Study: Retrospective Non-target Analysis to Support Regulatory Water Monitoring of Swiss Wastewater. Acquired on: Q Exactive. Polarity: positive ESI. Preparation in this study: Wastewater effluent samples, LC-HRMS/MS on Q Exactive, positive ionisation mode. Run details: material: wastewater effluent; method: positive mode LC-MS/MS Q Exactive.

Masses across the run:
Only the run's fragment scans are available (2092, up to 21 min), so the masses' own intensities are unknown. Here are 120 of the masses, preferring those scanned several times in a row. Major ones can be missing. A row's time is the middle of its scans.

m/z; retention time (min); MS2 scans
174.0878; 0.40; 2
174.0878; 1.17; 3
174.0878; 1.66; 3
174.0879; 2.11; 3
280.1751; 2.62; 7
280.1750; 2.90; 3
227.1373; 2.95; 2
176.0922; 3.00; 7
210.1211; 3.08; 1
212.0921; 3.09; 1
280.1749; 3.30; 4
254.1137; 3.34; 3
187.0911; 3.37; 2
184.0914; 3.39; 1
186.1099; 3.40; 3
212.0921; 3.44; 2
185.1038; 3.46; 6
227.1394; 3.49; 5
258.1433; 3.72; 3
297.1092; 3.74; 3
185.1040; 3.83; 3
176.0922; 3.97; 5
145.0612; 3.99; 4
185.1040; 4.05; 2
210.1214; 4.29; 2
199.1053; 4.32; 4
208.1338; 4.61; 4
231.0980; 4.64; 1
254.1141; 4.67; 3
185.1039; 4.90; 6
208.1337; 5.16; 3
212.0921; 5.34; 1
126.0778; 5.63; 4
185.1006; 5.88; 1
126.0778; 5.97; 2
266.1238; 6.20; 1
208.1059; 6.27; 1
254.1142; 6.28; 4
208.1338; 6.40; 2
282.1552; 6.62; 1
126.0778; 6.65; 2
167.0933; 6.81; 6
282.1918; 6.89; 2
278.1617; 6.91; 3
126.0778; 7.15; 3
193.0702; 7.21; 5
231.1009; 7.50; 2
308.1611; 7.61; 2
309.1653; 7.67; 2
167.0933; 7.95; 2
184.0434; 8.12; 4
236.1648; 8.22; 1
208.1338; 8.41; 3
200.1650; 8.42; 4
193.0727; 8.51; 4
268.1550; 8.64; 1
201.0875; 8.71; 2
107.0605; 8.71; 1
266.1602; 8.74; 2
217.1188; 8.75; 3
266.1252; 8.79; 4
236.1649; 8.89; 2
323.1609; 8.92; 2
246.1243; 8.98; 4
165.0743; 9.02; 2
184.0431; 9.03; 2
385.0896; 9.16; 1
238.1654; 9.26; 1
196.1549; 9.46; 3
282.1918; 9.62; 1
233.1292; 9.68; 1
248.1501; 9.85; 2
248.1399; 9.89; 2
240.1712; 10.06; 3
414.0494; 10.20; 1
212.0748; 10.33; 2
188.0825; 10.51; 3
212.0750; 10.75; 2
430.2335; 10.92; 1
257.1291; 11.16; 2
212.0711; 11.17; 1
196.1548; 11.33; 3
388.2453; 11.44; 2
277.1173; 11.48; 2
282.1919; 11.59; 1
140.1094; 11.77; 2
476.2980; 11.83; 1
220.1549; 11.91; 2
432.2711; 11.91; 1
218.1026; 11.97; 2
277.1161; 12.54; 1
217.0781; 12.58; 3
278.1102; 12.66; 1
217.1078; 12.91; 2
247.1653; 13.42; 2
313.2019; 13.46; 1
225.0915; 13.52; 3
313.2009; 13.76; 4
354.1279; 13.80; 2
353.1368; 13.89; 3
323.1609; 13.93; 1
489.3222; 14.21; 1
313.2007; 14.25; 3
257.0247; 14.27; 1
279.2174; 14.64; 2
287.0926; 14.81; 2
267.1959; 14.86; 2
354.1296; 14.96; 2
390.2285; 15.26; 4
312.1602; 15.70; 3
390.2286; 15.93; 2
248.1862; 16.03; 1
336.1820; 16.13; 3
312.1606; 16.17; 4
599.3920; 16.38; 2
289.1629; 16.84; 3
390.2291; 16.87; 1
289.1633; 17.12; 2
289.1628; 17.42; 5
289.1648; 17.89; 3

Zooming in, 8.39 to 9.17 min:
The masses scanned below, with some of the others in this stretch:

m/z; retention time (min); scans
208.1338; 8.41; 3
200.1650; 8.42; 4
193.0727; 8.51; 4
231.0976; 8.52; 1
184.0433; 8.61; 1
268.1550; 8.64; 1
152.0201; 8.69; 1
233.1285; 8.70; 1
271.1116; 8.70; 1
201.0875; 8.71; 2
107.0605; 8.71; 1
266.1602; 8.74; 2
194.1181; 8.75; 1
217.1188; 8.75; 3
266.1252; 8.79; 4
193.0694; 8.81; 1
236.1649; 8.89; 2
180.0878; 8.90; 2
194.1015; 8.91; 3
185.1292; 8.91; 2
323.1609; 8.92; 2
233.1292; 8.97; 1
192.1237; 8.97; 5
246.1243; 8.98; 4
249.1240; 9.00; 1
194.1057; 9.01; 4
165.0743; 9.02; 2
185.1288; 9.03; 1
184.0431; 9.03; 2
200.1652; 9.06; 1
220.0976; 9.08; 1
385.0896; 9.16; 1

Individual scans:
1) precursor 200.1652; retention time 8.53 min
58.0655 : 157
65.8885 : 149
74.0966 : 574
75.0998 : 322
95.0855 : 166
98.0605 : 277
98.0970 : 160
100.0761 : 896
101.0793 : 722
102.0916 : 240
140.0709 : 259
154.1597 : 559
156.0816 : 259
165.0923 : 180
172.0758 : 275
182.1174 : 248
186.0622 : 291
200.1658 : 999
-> C11H22NO2+; most likely C11H21NO2 as [M+H]+. No structure assigned. (p = 0.92). Likely class: Carboxylic acids and derivatives.
Annotated peaks: 58.0655: C3H8N+ loss of C8H14O2; 74.0966: C4H12N+ loss of C7H10O2; 95.0855: C7H11+ loss of C4H11NO2; 98.0605: C5H8NO+ loss of C6H14O; 98.0970: C6H12N+ loss of C5H10O2; 100.0761: C5H10NO+ loss of C6H12O; 102.0916: C5H12NO+ loss of C6H10O; 154.1597: C10H20N+ loss of CH2O2; 200.1658: C11H22NO2+ (precursor)

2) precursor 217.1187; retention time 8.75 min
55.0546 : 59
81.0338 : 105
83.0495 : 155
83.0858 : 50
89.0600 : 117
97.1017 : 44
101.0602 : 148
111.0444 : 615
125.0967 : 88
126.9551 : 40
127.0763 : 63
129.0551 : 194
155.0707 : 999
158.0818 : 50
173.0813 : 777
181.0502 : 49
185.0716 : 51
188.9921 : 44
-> Formula candidates: C9H17N2O4+, score 0.50. Low-mass fragments fit 173.0813 C8H13O4+, 155.0707 C8H11O3+, 129.0551 C6H9O3+, 125.0967 C8H13O+, 111.0444 C6H7O2+, 101.0602 C5H9O2+, 89.0600 C4H9O2+, 83.0495 C5H7O+, 81.0338 C5H5O+, 55.0546 C4H7+.

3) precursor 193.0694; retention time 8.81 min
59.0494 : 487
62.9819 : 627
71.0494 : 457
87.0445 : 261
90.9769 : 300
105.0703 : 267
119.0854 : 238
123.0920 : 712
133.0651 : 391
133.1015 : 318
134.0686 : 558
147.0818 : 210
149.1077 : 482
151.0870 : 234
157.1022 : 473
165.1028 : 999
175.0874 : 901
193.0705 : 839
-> Low-mass fragments fit 133.1015 C10H13+, 119.0854 C9H11+, 105.0703 C8H9+, 87.0445 C4H7O2+, 71.0494 C4H7O+, 59.0494 C3H7O+.

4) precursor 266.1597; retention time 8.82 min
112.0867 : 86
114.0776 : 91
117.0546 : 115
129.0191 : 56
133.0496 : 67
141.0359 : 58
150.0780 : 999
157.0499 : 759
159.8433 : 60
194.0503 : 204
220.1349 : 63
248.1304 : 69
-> Low-mass fragments fit 150.0780 C6H8N5+, 133.0496 C5H9O4+, 117.0546 C5H9O3+.

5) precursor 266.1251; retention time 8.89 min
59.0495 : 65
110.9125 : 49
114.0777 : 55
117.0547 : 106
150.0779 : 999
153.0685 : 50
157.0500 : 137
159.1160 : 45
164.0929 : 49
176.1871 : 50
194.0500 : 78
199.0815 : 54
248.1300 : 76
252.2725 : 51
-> C11H16N5O3+; most likely C11H15N5O3 as [M+H]+. No structure assigned. This scan alone may not settle the call. (p = 0.83).
Candidates for C11H15N5O3 [M+H]+, with the chance of each: N6-Methyl-deoxyadenosine, CNc1ncnc2c1ncn2C1CC(O)C(CO)O1 18%; other 82%
Annotated peaks: 59.0495: C3H7O+; 117.0547: C5H9O3+ loss of C6H7N5; 150.0779: C6H8N5+ loss of C5H8O3; 164.0929: C7H10N5+ loss of C4H6O3

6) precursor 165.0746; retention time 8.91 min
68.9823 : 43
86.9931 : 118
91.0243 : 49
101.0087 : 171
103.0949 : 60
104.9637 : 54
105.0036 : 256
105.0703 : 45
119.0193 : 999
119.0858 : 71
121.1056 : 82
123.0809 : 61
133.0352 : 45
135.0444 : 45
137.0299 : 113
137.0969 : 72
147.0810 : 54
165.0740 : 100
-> Low-mass fragments fit 119.0858 C9H11+.

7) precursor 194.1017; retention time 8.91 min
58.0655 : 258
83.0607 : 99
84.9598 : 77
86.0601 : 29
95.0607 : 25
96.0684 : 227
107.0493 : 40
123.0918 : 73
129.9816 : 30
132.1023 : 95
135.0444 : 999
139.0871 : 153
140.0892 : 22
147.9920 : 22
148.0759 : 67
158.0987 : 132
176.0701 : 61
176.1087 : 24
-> Low-mass fragments fit 132.1023 C6H14NO2+, 83.0607 C4H7N2+, 58.0655 C3H8N+.

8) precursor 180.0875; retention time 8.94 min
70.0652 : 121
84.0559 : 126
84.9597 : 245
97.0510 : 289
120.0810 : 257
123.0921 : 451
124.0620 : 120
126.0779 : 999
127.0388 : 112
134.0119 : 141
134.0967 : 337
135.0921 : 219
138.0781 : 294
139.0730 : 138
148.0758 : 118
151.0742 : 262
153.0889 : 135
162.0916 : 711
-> Low-mass fragments fit 138.0781 C5H8N5+, 97.0510 C3H5N4+, 84.0559 C3H6N3+, 70.0652 C4H8N+.

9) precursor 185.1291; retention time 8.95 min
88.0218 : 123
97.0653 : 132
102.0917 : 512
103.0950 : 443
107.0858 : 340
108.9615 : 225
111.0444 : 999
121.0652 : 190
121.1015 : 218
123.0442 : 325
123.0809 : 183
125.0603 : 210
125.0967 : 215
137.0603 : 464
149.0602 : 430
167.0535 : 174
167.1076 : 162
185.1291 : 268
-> Tentative composition C9H17N2O2+. (p = 0.89).
Annotated peaks: 97.0653: C6H9O+ loss of C3H8N2O; 102.0917: C5H12NO+ loss of C4H5NO; 107.0858: C8H11+ loss of CH6N2O2; 111.0444: C6H7O2+ loss of C3H10N2; 121.0652: C8H9O+; 123.0809: C8H11O+ loss of CH6N2O; 125.0603: C7H9O2+ loss of C2H8N2; 125.0967: C8H13O+ loss of CH4N2O; 185.1291: C9H17N2O2+ (precursor)

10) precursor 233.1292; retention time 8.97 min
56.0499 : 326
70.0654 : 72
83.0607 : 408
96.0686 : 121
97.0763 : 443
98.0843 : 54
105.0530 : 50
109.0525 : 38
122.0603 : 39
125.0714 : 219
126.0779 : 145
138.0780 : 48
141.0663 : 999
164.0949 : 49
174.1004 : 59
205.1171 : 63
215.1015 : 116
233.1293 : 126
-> Formula candidates: C13H17N2O2+, score 0.59. The first would be C13H16N2O2 as [M+H]+. Assuming C13H17N2O2+: fragments: 141.0663 C6H9N2O2+, 125.0714 C6H9N2O+, 97.0763 C5H9N2+, 83.0607 C4H7N2+, 70.0654 C4H8N+, 56.0499 C3H6N+.

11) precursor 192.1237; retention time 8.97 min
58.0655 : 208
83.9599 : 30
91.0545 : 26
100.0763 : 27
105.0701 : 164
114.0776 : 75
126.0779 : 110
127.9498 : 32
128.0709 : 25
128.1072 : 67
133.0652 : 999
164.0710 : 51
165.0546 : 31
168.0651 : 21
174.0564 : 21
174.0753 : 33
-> Tentative composition C8H18NO4+. This spectrum alone may not be enough to confirm it.

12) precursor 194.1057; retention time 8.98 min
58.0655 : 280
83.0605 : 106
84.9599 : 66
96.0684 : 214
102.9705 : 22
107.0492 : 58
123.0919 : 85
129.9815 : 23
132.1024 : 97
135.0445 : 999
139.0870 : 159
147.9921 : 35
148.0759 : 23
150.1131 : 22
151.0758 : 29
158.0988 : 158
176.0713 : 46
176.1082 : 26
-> Low-mass fragments fit 139.0870 C7H11N2O+, 123.0919 C7H11N2+, 83.0605 C4H7N2+, 58.0655 C3H8N+.

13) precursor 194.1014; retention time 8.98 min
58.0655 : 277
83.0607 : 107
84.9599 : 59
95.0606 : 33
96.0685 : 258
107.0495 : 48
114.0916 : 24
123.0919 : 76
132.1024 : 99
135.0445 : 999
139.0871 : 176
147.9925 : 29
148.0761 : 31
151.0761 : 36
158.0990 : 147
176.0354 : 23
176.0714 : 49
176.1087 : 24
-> Low-mass fragments fit 132.1024 C6H14NO2+, 83.0607 C4H7N2+, 58.0655 C3H8N+.

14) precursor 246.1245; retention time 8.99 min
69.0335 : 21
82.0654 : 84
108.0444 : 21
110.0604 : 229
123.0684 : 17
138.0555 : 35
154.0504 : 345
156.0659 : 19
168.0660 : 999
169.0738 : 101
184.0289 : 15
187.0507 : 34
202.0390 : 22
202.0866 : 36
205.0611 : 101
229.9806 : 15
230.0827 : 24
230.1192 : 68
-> Ion formula C13H16N3O2+; adduct and structure open. This scan alone may not settle the call. Much of the strong signal is not assigned to this ion.

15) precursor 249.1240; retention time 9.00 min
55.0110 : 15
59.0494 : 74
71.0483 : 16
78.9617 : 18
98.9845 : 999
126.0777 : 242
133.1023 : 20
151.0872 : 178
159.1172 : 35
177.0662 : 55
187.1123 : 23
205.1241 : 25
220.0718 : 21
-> Low-mass fragments fit 151.0872 C8H11N2O+, 59.0494 C3H7O+.

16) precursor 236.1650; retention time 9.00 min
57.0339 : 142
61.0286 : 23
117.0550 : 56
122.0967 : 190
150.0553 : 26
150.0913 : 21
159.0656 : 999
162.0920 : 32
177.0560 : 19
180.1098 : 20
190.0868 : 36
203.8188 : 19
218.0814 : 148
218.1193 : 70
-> Low-mass fragments fit 122.0967 C8H12N+, 57.0339 C3H5O+.

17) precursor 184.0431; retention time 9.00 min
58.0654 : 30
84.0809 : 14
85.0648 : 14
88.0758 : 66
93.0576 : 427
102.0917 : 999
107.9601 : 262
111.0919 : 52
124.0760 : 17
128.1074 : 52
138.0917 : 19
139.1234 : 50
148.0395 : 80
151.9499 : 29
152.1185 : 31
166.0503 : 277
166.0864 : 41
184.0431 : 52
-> No annotation.

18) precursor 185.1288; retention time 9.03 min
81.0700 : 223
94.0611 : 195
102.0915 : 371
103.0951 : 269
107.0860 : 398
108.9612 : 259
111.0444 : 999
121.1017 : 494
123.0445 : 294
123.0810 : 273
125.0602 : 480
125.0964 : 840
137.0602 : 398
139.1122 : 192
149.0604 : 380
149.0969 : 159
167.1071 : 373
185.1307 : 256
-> Tentative composition C9H17N2O2+. This scan alone may not settle the call. (p = 0.87).
Annotated peaks: 81.0700: C6H9+ loss of C3H8N2O2; 102.0915: C5H12NO+ loss of C4H5NO; 107.0860: C8H11+ loss of CH6N2O2; 111.0444: C6H7O2+ loss of C3H10N2; 123.0810: C8H11O+ loss of CH6N2O; 125.0602: C7H9O2+ loss of C2H8N2; 125.0964: C8H13O+ loss of CH4N2O; 185.1307: C9H17N2O2+ (precursor)

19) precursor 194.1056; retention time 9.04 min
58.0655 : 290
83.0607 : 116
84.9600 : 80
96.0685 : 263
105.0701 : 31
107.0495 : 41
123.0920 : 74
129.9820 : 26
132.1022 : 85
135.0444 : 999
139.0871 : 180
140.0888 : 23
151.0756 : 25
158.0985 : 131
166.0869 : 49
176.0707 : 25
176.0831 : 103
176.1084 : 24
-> Low-mass fragments fit 139.0871 C7H11N2O+, 123.0920 C7H11N2+, 83.0607 C4H7N2+, 58.0655 C3H8N+.

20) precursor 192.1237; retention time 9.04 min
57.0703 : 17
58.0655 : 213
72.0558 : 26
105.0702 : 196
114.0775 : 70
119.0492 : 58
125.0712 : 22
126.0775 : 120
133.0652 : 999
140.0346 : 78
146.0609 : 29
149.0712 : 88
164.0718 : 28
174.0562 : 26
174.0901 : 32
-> Tentative composition C8H18NO4+. This spectrum alone may not be enough to confirm it.

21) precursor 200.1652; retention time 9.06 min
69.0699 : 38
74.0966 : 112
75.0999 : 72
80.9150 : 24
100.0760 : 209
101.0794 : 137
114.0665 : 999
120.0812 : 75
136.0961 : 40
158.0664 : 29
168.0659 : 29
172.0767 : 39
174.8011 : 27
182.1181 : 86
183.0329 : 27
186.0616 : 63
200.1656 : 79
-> Ion formula C11H22NO2+; adduct and structure open. This scan alone may not settle the call.

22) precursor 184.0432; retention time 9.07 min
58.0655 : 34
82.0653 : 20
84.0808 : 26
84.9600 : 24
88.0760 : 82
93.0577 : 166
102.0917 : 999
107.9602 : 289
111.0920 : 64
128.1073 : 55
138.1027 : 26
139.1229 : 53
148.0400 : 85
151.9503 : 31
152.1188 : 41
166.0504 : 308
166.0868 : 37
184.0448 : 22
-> Not annotated.

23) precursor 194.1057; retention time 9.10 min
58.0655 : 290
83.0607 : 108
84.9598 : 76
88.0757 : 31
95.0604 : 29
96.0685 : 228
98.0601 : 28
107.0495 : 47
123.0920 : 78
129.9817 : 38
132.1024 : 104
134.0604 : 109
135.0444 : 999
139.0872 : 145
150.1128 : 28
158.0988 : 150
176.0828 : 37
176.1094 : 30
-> Low-mass fragments fit 139.0872 C7H11N2O+, 123.0920 C7H11N2+, 83.0607 C4H7N2+, 58.0655 C3H8N+.

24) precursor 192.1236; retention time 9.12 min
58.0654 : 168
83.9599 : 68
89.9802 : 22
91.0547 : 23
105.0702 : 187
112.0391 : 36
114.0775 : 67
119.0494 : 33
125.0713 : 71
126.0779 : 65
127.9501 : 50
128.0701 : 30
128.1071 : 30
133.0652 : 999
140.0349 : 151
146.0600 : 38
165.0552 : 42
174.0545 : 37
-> Tentative composition C8H18NO4+. This spectrum alone may not be enough to confirm it.

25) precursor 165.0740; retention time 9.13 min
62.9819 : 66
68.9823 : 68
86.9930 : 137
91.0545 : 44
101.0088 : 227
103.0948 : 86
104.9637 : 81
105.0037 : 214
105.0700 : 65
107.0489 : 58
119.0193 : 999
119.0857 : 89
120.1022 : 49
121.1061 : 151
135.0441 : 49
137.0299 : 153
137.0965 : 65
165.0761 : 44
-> Low-mass fragments fit 119.0857 C9H11+, 105.0700 C8H9+.

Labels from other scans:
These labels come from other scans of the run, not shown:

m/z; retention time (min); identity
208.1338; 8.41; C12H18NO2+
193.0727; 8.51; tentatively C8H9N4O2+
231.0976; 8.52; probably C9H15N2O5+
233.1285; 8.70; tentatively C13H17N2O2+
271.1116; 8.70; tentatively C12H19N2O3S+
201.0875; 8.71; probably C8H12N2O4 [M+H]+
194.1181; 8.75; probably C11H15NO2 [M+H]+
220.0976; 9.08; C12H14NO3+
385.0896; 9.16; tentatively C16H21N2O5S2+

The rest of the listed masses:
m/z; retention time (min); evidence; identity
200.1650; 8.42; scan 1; probably C11H21NO2 [M+H]+
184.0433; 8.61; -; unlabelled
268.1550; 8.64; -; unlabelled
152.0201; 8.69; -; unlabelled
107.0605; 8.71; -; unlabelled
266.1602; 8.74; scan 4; unlabelled
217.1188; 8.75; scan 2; unlabelled
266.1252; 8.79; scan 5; probably C11H15N5O3 [M+H]+
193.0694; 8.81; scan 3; unlabelled
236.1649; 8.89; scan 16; unlabelled
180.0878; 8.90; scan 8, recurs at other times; unlabelled (perhaps background, or a peak's tail)
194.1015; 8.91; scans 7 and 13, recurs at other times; unlabelled (perhaps background, or a peak's tail)
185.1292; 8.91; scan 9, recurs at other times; tentatively C9H17N2O2+ (perhaps background, or a peak's tail)
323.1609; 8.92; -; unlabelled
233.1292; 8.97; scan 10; unlabelled
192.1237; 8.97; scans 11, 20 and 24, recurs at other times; tentatively C8H18NO4+ (perhaps background, or a peak's tail)
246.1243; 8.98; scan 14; probably C13H16N3O2+ (the spectrum may be mixed)
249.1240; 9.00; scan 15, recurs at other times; unlabelled (perhaps background, or a peak's tail)
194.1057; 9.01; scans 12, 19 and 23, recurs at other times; unlabelled (perhaps background, or a peak's tail)
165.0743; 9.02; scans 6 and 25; unlabelled
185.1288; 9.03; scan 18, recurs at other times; tentatively C9H17N2O2+ (perhaps background, or a peak's tail)
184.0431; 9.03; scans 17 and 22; unlabelled
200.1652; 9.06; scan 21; probably C11H22NO2+